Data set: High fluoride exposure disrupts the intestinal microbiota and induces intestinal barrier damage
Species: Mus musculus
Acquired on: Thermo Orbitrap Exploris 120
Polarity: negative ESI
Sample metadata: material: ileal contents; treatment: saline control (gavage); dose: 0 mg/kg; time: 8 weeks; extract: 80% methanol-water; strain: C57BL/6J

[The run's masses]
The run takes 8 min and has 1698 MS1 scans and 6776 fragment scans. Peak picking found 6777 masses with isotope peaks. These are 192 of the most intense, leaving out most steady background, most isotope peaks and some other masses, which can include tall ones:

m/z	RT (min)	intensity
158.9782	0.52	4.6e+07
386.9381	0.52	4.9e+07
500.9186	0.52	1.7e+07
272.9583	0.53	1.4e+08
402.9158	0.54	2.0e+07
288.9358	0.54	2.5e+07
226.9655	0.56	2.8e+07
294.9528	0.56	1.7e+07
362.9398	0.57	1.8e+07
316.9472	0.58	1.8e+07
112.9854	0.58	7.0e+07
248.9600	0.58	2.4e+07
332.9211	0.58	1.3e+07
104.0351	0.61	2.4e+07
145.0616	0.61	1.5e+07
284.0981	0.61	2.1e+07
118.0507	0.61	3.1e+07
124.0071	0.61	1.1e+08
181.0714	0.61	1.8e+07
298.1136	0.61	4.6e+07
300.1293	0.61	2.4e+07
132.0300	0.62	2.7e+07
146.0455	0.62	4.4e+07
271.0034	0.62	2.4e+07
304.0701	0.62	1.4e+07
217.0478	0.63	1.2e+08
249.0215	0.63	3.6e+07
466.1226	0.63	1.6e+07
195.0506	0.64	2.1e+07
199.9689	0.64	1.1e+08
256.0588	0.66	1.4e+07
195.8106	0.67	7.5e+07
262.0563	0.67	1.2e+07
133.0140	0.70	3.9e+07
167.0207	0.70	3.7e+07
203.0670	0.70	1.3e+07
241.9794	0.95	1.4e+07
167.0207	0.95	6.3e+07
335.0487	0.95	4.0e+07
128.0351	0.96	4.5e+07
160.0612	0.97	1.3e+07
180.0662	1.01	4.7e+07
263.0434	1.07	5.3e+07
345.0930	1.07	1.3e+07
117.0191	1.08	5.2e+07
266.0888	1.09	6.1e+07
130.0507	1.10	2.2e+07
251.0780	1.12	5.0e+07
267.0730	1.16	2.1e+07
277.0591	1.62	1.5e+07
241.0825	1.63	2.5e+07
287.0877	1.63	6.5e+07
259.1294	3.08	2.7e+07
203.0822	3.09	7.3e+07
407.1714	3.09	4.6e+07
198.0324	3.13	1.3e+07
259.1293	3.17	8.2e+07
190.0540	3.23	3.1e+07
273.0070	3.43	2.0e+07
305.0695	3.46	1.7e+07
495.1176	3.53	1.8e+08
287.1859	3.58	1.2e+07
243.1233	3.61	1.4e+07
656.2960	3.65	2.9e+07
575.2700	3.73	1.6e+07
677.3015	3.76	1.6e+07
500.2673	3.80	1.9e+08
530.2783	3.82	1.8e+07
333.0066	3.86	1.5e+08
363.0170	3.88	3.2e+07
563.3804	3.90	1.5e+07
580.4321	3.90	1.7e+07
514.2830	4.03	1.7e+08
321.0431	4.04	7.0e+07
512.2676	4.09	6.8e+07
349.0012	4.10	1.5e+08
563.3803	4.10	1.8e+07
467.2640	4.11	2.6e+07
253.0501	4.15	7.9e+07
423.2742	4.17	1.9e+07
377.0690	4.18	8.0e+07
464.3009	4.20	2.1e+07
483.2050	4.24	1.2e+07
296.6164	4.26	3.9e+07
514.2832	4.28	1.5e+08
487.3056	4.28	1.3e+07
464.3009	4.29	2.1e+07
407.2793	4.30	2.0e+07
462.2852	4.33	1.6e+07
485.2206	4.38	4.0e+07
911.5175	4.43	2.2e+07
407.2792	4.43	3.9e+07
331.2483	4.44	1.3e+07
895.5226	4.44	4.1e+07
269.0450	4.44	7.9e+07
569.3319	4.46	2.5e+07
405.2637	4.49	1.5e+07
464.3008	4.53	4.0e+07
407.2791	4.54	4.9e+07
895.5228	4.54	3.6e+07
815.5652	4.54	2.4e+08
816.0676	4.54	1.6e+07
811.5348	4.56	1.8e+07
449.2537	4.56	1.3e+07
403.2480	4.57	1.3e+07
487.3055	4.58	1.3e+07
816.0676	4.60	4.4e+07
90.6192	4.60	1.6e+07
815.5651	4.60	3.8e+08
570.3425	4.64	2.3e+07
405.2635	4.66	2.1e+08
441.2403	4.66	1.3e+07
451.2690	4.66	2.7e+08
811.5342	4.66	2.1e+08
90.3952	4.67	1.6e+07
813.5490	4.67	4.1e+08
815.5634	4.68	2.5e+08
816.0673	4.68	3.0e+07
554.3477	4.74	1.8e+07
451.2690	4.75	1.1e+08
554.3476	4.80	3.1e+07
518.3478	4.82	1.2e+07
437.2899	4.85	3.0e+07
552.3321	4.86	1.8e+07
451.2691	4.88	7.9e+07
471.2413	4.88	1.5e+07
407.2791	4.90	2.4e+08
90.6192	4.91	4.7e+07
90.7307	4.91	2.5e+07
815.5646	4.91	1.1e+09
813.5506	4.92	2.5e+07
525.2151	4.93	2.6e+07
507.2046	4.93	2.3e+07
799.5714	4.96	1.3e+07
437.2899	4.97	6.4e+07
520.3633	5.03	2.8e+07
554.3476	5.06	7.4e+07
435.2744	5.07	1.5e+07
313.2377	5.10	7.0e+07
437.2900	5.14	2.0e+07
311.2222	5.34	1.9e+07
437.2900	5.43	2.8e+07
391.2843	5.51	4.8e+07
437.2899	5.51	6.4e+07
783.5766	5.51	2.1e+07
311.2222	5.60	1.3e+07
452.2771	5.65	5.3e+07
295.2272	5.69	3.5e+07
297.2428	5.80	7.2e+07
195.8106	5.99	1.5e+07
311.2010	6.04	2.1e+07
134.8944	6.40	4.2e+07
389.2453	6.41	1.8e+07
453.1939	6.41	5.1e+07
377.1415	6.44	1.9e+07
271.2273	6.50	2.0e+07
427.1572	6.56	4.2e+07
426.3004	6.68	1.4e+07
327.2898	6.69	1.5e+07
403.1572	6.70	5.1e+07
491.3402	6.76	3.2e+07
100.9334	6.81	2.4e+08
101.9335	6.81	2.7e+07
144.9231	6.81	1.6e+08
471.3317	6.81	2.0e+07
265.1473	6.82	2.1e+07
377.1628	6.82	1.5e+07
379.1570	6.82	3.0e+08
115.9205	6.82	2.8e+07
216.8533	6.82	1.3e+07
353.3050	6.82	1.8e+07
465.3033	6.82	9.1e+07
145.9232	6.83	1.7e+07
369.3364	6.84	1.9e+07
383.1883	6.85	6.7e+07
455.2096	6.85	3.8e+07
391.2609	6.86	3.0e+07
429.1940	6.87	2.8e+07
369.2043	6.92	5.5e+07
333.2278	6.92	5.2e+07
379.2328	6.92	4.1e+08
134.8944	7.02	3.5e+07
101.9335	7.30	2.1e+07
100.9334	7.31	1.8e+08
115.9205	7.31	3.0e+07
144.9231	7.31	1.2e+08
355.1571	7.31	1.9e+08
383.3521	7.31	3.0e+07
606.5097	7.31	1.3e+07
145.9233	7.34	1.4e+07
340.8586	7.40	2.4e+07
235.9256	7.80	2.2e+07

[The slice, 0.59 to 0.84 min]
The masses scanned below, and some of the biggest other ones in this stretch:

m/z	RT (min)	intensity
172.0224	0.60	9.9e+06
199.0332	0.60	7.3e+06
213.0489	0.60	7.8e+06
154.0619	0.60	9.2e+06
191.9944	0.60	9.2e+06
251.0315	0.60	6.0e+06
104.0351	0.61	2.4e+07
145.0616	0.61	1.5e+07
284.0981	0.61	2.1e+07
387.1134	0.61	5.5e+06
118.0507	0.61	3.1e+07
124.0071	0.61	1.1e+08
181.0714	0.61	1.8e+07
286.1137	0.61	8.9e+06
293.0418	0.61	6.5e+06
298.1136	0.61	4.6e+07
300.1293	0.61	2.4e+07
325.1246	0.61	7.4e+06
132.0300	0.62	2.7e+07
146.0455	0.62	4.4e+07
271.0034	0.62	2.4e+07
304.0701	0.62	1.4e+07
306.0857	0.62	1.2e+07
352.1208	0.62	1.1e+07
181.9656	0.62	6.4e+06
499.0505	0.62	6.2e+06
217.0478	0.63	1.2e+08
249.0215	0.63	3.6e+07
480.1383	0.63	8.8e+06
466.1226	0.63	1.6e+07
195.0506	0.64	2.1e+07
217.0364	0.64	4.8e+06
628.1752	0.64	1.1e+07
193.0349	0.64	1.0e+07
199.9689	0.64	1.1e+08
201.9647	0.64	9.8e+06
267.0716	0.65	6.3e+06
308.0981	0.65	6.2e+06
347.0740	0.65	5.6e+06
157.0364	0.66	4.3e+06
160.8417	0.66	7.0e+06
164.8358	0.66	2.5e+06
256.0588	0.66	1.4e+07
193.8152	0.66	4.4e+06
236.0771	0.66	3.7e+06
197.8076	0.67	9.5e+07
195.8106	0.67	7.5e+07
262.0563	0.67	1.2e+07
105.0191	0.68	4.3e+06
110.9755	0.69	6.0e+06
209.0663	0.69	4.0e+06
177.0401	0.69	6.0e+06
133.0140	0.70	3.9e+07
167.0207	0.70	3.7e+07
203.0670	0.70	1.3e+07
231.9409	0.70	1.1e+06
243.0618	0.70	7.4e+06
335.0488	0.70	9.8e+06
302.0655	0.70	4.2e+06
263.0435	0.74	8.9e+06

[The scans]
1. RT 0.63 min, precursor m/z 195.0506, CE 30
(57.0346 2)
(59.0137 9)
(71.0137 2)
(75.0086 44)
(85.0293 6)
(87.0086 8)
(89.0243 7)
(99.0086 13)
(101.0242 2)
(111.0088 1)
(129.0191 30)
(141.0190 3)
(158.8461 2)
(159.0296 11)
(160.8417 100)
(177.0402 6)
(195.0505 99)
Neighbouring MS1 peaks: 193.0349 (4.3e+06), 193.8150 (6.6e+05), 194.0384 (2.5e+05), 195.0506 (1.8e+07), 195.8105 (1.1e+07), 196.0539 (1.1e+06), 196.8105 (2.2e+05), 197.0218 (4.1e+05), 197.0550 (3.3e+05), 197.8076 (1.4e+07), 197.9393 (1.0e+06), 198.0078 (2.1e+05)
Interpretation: Neutral losses: 2 H2O to 159.0296. Tentatively Gluconic acid, O=C(O)C(O)C(O)C(O)C(O)CO or a related isomer (C6H12O7, [M-H]-).

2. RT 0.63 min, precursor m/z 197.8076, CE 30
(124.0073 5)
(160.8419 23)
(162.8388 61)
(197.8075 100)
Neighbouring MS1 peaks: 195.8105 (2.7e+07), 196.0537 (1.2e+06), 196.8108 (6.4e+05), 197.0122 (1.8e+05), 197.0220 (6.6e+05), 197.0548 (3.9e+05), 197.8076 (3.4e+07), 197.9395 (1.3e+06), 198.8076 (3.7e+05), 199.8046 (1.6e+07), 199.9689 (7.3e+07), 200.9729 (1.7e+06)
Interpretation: Likely inorganic or metal-containing ion. A better scan would help confirm this.

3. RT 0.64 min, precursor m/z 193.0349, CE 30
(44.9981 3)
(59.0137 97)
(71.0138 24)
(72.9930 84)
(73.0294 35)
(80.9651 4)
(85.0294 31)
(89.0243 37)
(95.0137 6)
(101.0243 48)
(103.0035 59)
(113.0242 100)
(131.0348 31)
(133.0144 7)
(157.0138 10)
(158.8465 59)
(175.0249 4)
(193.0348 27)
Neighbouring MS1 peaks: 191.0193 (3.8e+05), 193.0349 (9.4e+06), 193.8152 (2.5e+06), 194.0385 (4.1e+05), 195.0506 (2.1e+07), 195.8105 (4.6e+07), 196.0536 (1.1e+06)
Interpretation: Composition C6H9O7-; not identified further. Likely class: Organooxygen compounds.

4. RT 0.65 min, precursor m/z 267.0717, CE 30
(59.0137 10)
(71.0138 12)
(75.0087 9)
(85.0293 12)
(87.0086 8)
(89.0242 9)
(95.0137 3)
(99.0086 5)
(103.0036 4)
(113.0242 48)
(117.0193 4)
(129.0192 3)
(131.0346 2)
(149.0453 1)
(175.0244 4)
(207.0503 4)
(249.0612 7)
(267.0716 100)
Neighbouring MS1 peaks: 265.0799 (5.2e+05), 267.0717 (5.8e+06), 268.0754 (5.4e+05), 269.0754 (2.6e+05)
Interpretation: Likely formula C9H16O9 ([M-H]-, ion C9H15O9-).
Chance of each structure for C9H16O9 [M-H]-: O=C(O)C1OC(OCC(O)CO)C(O)C(O)C1O (in silico): 6%; O=C(O)C1OC(C(O)C(O)CO)C(O)C(O)C1O: 5%; O=C(O)C1OC(OC(CO)CO)C(O)C(O)C1O (in silico): 4%; not listed: 85%

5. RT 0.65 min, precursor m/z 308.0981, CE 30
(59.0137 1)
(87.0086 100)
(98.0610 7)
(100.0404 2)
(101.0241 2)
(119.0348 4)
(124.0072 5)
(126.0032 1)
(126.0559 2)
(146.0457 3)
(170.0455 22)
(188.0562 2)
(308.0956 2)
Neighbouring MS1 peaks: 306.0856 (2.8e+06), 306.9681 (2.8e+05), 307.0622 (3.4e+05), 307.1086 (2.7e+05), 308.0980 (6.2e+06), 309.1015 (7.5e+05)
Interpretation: N-acetylneuraminate, C11H19NO9, [M-H]-, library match (level 2). SMILES CC(O)=NC1C(O)CC(O)(C(=O)O)OC1C(O)C(O)CO The spectrum does not separate it from Aceneuramic acid (CC(=O)NC(C(O)CC(=O)C(=O)O)C(O)C(O)C(O)CO). Belongs to Organic oxygen compounds > Organooxygen compounds.

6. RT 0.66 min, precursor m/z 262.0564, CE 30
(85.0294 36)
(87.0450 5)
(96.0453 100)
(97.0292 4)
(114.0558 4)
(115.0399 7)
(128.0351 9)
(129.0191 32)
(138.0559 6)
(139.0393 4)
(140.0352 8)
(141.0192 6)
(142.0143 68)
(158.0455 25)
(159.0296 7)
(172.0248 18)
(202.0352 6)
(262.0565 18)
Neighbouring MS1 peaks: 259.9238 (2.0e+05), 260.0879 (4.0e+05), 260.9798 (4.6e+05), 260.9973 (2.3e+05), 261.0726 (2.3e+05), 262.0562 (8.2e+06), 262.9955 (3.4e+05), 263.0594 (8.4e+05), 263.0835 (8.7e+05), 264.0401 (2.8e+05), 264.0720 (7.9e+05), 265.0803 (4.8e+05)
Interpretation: Likely formula C9H13NO8 ([M-H]-, ion C9H12NO8-).
Chance of each structure for C9H13NO8 [M-H]-: Ascorbalamic acid, O=C(O)C1CC(O)(C2(O)OCC(O)C2O)C(=O)N1: 27%; O=C1NC(=O)C(C2OC(CO)C(O)C(O)C2O)O1: 5%; not listed: 68%

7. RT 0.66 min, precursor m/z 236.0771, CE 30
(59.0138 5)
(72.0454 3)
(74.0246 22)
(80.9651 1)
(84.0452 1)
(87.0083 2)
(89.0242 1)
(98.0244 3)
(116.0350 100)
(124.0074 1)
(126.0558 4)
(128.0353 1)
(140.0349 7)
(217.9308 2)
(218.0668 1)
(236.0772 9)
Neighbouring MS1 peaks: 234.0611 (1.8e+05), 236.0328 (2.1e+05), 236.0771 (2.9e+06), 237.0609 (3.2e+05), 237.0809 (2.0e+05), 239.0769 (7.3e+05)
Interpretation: Likely formula C8H15NO7 ([M-H]-, ion C8H14NO7-). Likely class: Carboxylic acids and derivatives.
Chance of each structure for C8H15NO7 [M-H]-: N-acetyl-glucosaminic acid, CC(=O)NC(C(=O)O)C(O)C(O)C(O)CO: 37%; NC(C(=O)O)C1OC(CO)C(O)C(O)C1O: 7%; O=C(O)CNC1OC(CO)C(O)C(O)C1O: 7%; not listed: 49%

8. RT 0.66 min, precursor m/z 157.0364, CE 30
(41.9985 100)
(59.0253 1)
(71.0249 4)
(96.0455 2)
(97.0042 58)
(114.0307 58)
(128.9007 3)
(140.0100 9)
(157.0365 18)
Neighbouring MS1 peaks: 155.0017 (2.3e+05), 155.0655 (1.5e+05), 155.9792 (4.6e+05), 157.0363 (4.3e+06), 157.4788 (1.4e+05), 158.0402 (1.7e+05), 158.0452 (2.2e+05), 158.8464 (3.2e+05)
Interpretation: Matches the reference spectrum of Allantoin. Formula C4H6N4O3, ion [M-H]-, structure NC(=O)NC1NC(=O)NC1=O. Class: Azoles.

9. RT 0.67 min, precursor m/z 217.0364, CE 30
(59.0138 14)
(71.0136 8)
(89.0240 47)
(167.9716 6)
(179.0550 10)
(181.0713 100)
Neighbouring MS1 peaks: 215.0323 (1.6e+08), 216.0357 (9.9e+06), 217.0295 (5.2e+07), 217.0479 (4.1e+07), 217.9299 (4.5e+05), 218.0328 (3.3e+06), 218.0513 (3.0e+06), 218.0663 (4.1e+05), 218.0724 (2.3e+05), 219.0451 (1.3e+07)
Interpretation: Unassigned. The spectrum may be mixed.

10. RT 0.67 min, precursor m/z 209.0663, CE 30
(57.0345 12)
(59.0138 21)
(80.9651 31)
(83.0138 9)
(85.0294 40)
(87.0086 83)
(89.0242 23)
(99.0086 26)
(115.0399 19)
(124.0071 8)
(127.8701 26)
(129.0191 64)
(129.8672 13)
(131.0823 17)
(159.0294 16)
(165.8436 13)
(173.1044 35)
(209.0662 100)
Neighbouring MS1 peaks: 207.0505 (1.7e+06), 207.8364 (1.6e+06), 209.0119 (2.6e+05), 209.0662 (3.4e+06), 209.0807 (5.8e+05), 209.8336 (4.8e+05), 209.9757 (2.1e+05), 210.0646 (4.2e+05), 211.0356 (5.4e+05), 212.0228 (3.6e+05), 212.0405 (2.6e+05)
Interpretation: Likely formula C7H14O7 ([M-H]-, ion C7H13O7-).

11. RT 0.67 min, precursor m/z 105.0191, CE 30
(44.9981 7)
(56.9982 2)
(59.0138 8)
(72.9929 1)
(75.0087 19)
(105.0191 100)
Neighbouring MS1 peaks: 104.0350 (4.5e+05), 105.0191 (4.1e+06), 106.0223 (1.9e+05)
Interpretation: Composition C3H5O4-; not identified further. Likely class: Organooxygen compounds.

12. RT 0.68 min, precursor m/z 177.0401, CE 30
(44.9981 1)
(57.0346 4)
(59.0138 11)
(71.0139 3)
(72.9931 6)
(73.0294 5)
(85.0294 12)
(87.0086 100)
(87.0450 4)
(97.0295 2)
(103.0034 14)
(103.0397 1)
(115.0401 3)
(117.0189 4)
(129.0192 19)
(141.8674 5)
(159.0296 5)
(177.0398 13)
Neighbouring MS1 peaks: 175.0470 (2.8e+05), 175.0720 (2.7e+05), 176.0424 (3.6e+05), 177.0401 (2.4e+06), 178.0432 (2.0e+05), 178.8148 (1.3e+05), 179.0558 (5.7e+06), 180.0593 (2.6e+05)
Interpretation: Composition C6H9O6-; not identified further.

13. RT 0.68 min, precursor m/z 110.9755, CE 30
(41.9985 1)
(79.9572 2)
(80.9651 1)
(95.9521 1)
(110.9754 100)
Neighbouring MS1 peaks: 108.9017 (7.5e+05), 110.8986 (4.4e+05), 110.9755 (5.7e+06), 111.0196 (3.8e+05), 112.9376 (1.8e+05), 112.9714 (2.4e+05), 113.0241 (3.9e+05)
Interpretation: Neutral losses: CH2O to 80.9651. Tentatively Methyl bisulfate, COS(=O)(=O)O (CH4O4S, [M-H]-). Likely class: Organic sulfuric acids and derivatives.
Chance of each structure for CH4O4S [M-H]-: Methyl bisulfate, COS(=O)(=O)O: 58%; Hydroxymethanesulfonic acid, O=S(=O)(O)CO: 22%; not listed: 20%

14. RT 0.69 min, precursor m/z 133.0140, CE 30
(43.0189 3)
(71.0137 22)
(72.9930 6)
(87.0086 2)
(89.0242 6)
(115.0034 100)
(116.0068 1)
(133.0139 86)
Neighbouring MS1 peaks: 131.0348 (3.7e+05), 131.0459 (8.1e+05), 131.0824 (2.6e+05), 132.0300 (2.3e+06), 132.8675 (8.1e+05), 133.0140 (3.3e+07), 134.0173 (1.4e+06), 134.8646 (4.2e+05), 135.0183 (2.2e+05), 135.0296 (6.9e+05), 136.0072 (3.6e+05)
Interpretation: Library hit: Malic acid; C4H6O5; [M-H]-; O=C(O)CC(O)C(=O)O. Isomers are not excluded. Class: Organic acids and derivatives > Hydroxy acids and derivatives.

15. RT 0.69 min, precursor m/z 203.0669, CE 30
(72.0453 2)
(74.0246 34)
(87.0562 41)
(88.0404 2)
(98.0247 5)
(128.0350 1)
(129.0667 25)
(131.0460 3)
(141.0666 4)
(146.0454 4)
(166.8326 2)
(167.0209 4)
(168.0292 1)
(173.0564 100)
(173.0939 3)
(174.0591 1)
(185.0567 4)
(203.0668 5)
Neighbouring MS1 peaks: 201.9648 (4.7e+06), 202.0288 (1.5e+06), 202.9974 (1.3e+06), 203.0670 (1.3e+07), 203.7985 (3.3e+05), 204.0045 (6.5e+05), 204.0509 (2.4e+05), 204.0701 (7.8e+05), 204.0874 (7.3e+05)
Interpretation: Composition C7H11N2O5-; not identified further. Likely class: Carboxylic acids and derivatives.

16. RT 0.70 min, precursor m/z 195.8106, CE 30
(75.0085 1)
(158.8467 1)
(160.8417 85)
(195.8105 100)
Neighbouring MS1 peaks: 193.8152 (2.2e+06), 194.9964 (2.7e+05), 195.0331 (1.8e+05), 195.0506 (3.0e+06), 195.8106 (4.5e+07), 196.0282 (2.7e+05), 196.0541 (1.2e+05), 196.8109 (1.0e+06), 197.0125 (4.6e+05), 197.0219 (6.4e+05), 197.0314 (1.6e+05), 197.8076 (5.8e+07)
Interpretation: Likely inorganic or metal-containing ion. A better scan would help confirm this.

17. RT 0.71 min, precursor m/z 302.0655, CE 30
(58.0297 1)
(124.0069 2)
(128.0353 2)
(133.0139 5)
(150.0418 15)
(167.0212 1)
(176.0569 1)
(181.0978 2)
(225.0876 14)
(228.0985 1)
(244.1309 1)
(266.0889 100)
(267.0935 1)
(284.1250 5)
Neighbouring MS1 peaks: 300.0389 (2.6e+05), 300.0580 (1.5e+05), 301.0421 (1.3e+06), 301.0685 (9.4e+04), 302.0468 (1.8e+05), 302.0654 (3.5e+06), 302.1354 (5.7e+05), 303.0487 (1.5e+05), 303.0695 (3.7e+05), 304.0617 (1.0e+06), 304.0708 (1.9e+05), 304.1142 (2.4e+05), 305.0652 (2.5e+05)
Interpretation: Composition C10H13ClN5O4-; not identified further. Likely class: Purine nucleosides.

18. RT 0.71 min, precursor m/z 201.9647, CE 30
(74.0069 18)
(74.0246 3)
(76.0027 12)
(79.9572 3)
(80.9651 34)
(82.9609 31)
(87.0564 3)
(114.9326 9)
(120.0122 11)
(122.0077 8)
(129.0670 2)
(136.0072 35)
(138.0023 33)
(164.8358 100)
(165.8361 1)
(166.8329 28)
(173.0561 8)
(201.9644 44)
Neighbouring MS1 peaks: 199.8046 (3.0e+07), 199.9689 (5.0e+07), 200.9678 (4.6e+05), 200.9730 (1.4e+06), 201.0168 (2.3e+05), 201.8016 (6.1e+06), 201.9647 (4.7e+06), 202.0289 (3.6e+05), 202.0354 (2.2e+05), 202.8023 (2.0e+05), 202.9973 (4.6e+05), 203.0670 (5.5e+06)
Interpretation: Best ion formula, uncertain: C3H5FNO4S2-. The spectrum may be mixed.

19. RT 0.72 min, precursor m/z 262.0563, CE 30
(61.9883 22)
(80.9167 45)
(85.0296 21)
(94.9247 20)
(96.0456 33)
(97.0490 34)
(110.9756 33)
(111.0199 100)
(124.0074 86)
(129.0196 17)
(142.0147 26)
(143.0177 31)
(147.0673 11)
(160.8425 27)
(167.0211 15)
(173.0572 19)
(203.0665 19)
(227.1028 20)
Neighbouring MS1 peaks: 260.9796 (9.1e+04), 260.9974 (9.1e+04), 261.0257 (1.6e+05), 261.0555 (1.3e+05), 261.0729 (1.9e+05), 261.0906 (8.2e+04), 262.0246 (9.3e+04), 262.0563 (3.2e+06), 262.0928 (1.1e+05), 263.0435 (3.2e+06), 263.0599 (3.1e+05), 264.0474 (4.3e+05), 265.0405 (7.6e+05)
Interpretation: Composition C9H12NO8-; not identified further. A better scan would help confirm this. Some main peaks are unassigned, so the spectrum may be mixed.

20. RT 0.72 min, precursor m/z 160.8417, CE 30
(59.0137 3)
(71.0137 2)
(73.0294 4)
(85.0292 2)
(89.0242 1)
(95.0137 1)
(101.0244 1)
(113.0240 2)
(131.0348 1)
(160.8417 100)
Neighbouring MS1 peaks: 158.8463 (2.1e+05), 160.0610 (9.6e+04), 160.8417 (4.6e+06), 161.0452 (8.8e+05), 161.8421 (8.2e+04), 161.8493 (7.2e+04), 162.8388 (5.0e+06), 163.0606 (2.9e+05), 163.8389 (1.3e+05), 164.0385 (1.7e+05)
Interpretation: Unassigned.

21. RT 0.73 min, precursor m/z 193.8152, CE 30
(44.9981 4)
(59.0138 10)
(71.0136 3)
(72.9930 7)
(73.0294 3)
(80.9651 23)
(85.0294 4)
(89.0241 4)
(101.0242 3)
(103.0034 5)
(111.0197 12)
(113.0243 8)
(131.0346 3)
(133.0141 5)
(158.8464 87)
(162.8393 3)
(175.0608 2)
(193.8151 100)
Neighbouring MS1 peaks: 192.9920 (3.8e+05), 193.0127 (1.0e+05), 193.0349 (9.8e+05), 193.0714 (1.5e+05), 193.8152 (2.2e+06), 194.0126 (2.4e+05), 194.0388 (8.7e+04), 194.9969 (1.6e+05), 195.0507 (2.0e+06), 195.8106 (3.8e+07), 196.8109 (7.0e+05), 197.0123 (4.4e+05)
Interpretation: Unassigned.

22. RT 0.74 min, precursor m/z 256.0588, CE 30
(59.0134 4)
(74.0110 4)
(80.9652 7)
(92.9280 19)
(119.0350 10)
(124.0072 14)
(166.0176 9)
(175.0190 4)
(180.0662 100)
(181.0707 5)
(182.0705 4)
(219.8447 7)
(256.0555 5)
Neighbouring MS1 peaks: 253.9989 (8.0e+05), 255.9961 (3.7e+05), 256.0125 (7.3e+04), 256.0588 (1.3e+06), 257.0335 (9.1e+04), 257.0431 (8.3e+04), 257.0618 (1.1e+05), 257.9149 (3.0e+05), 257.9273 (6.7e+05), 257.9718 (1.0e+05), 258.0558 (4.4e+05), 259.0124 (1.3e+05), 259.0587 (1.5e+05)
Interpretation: Composition C8H15ClNO6-; not identified further. A better scan would help confirm this.

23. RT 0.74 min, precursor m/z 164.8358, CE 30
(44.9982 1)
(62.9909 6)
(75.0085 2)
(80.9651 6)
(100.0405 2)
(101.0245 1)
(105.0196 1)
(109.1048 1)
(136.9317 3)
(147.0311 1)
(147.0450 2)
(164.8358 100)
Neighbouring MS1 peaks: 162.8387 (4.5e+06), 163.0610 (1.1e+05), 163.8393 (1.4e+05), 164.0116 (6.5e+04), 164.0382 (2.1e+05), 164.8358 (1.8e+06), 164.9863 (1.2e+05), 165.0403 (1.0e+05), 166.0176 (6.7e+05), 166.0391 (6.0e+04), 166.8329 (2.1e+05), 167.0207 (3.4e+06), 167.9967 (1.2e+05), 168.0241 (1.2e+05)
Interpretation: No confident match or formula.

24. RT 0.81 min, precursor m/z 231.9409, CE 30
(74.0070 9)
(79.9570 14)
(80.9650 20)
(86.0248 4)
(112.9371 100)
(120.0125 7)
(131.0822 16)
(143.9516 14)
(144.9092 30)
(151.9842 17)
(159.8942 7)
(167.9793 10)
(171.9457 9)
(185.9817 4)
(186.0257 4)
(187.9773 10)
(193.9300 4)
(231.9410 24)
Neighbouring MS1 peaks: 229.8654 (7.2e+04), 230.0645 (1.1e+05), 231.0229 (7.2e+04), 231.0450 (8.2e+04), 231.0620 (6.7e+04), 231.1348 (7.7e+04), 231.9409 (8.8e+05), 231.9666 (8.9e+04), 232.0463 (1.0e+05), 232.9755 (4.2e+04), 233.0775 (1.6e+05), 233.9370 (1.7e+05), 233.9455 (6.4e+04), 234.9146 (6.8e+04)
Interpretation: Likely formula C3H7NO5S3 ([M-H]-, ion C3H6NO5S3-). Likely class: Carboxylic acids and derivatives.
Chance of each structure for C3H7NO5S3 [M-H]-: 3-(Sulfodisulfanyl)-alanine, NC(CSSS(=O)(=O)O)C(=O)O: 40%; not listed: 60%

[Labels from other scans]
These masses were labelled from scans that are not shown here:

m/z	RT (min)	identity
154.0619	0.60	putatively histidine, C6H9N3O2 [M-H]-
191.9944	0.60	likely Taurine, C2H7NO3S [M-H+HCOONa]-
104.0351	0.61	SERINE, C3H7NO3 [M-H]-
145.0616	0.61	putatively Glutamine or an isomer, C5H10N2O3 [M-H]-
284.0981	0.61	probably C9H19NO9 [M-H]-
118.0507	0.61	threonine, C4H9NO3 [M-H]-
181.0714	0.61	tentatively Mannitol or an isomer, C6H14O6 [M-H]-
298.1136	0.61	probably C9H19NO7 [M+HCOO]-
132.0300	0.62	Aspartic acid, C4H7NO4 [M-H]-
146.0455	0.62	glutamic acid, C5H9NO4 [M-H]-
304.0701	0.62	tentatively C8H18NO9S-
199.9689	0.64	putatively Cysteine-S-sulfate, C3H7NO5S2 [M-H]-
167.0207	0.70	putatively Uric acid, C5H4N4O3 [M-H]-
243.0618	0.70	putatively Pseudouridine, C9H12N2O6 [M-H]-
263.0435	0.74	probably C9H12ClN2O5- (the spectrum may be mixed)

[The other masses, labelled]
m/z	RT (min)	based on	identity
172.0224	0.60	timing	probably [M-H+HCOONa]- of the molecule that gives 104.0351 (SERINE)
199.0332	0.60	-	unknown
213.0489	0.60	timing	probably [M-H+HCOONa]- of the molecule that gives 145.0616 (putatively Glutamine or an isomer)
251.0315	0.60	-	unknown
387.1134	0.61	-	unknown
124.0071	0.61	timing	probably [M-H]- of the molecule that gives 191.9944 (likely Taurine)
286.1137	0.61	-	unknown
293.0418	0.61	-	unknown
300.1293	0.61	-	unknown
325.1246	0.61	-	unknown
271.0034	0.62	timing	probably [2M+Na-2H]- of the molecule that gives 191.9944 (likely Taurine)
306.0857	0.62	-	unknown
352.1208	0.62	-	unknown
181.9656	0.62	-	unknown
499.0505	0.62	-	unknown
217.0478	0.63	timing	probably [M+Cl]- of the molecule that gives 181.0714 (tentatively Mannitol or an isomer)
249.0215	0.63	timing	probably [2M-H]- of the molecule that gives 191.9944 (likely Taurine)
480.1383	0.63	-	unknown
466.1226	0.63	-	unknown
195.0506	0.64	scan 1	tentatively Gluconic acid or an isomer, C6H12O7 [M-H]-
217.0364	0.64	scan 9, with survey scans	probably an isotope peak of 215.0323
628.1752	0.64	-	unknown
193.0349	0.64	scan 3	C6H9O7-
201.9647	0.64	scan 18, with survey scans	probably an isotope peak of 199.9689, and not the ion that its scan alone suggests
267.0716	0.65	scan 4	probably C9H16O9 [M-H]-
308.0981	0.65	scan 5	putatively N-acetylneuraminate or an isomer, C11H19NO9 [M-H]-
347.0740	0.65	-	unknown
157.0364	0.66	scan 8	putatively Allantoin, C4H6N4O3 [M-H]-
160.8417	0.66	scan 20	unknown
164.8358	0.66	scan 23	unknown
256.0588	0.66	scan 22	probably C8H15ClNO6-
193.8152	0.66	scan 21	unknown
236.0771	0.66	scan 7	probably C8H15NO7 [M-H]-
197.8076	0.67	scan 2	probably an inorganic or metal-containing ion
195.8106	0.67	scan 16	probably an inorganic or metal-containing ion
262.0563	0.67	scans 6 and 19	probably C9H13NO8 [M-H]-
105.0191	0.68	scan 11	C3H5O4-
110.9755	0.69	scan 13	tentatively Methyl bisulfate, CH4O4S [M-H]-
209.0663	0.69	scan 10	probably C7H14O7 [M-H]-
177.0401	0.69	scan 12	C6H9O6-
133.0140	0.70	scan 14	putatively Malic acid, C4H6O5 [M-H]-
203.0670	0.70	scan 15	C7H11N2O5-
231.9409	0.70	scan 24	probably C3H7NO5S3 [M-H]-
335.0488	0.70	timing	probably [2M-H]- of the molecule that gives 167.0207 (putatively Uric acid)
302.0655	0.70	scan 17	C10H13ClN5O4-

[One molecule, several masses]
- At 0.60 min, 4 masses probably come from one molecule, likely Taurine (C2H7NO3S): 191.9944 [M-H+HCOONa]-, 124.0071 [M-H]-, 249.0215 [2M-H]- and 271.0034 [2M+Na-2H]-.
- At 0.61 min, 2 masses probably come from one molecule, SERINE (C3H7NO3): 104.0351 [M-H]- and 172.0224 [M-H+HCOONa]-.
- At 0.61 min, 2 masses probably come from one molecule, putatively Glutamine or an isomer (C5H10N2O3): 145.0616 [M-H]- and 213.0489 [M-H+HCOONa]-.
- At 0.61 min, 2 masses probably come from one molecule, tentatively Mannitol or an isomer (C6H14O6): 181.0714 [M-H]- and 217.0478 [M+Cl]-.
- At 0.70 min, 2 masses probably come from one molecule, putatively Uric acid (C5H4N4O3): 167.0207 [M-H]- and 335.0488 [2M-H]-.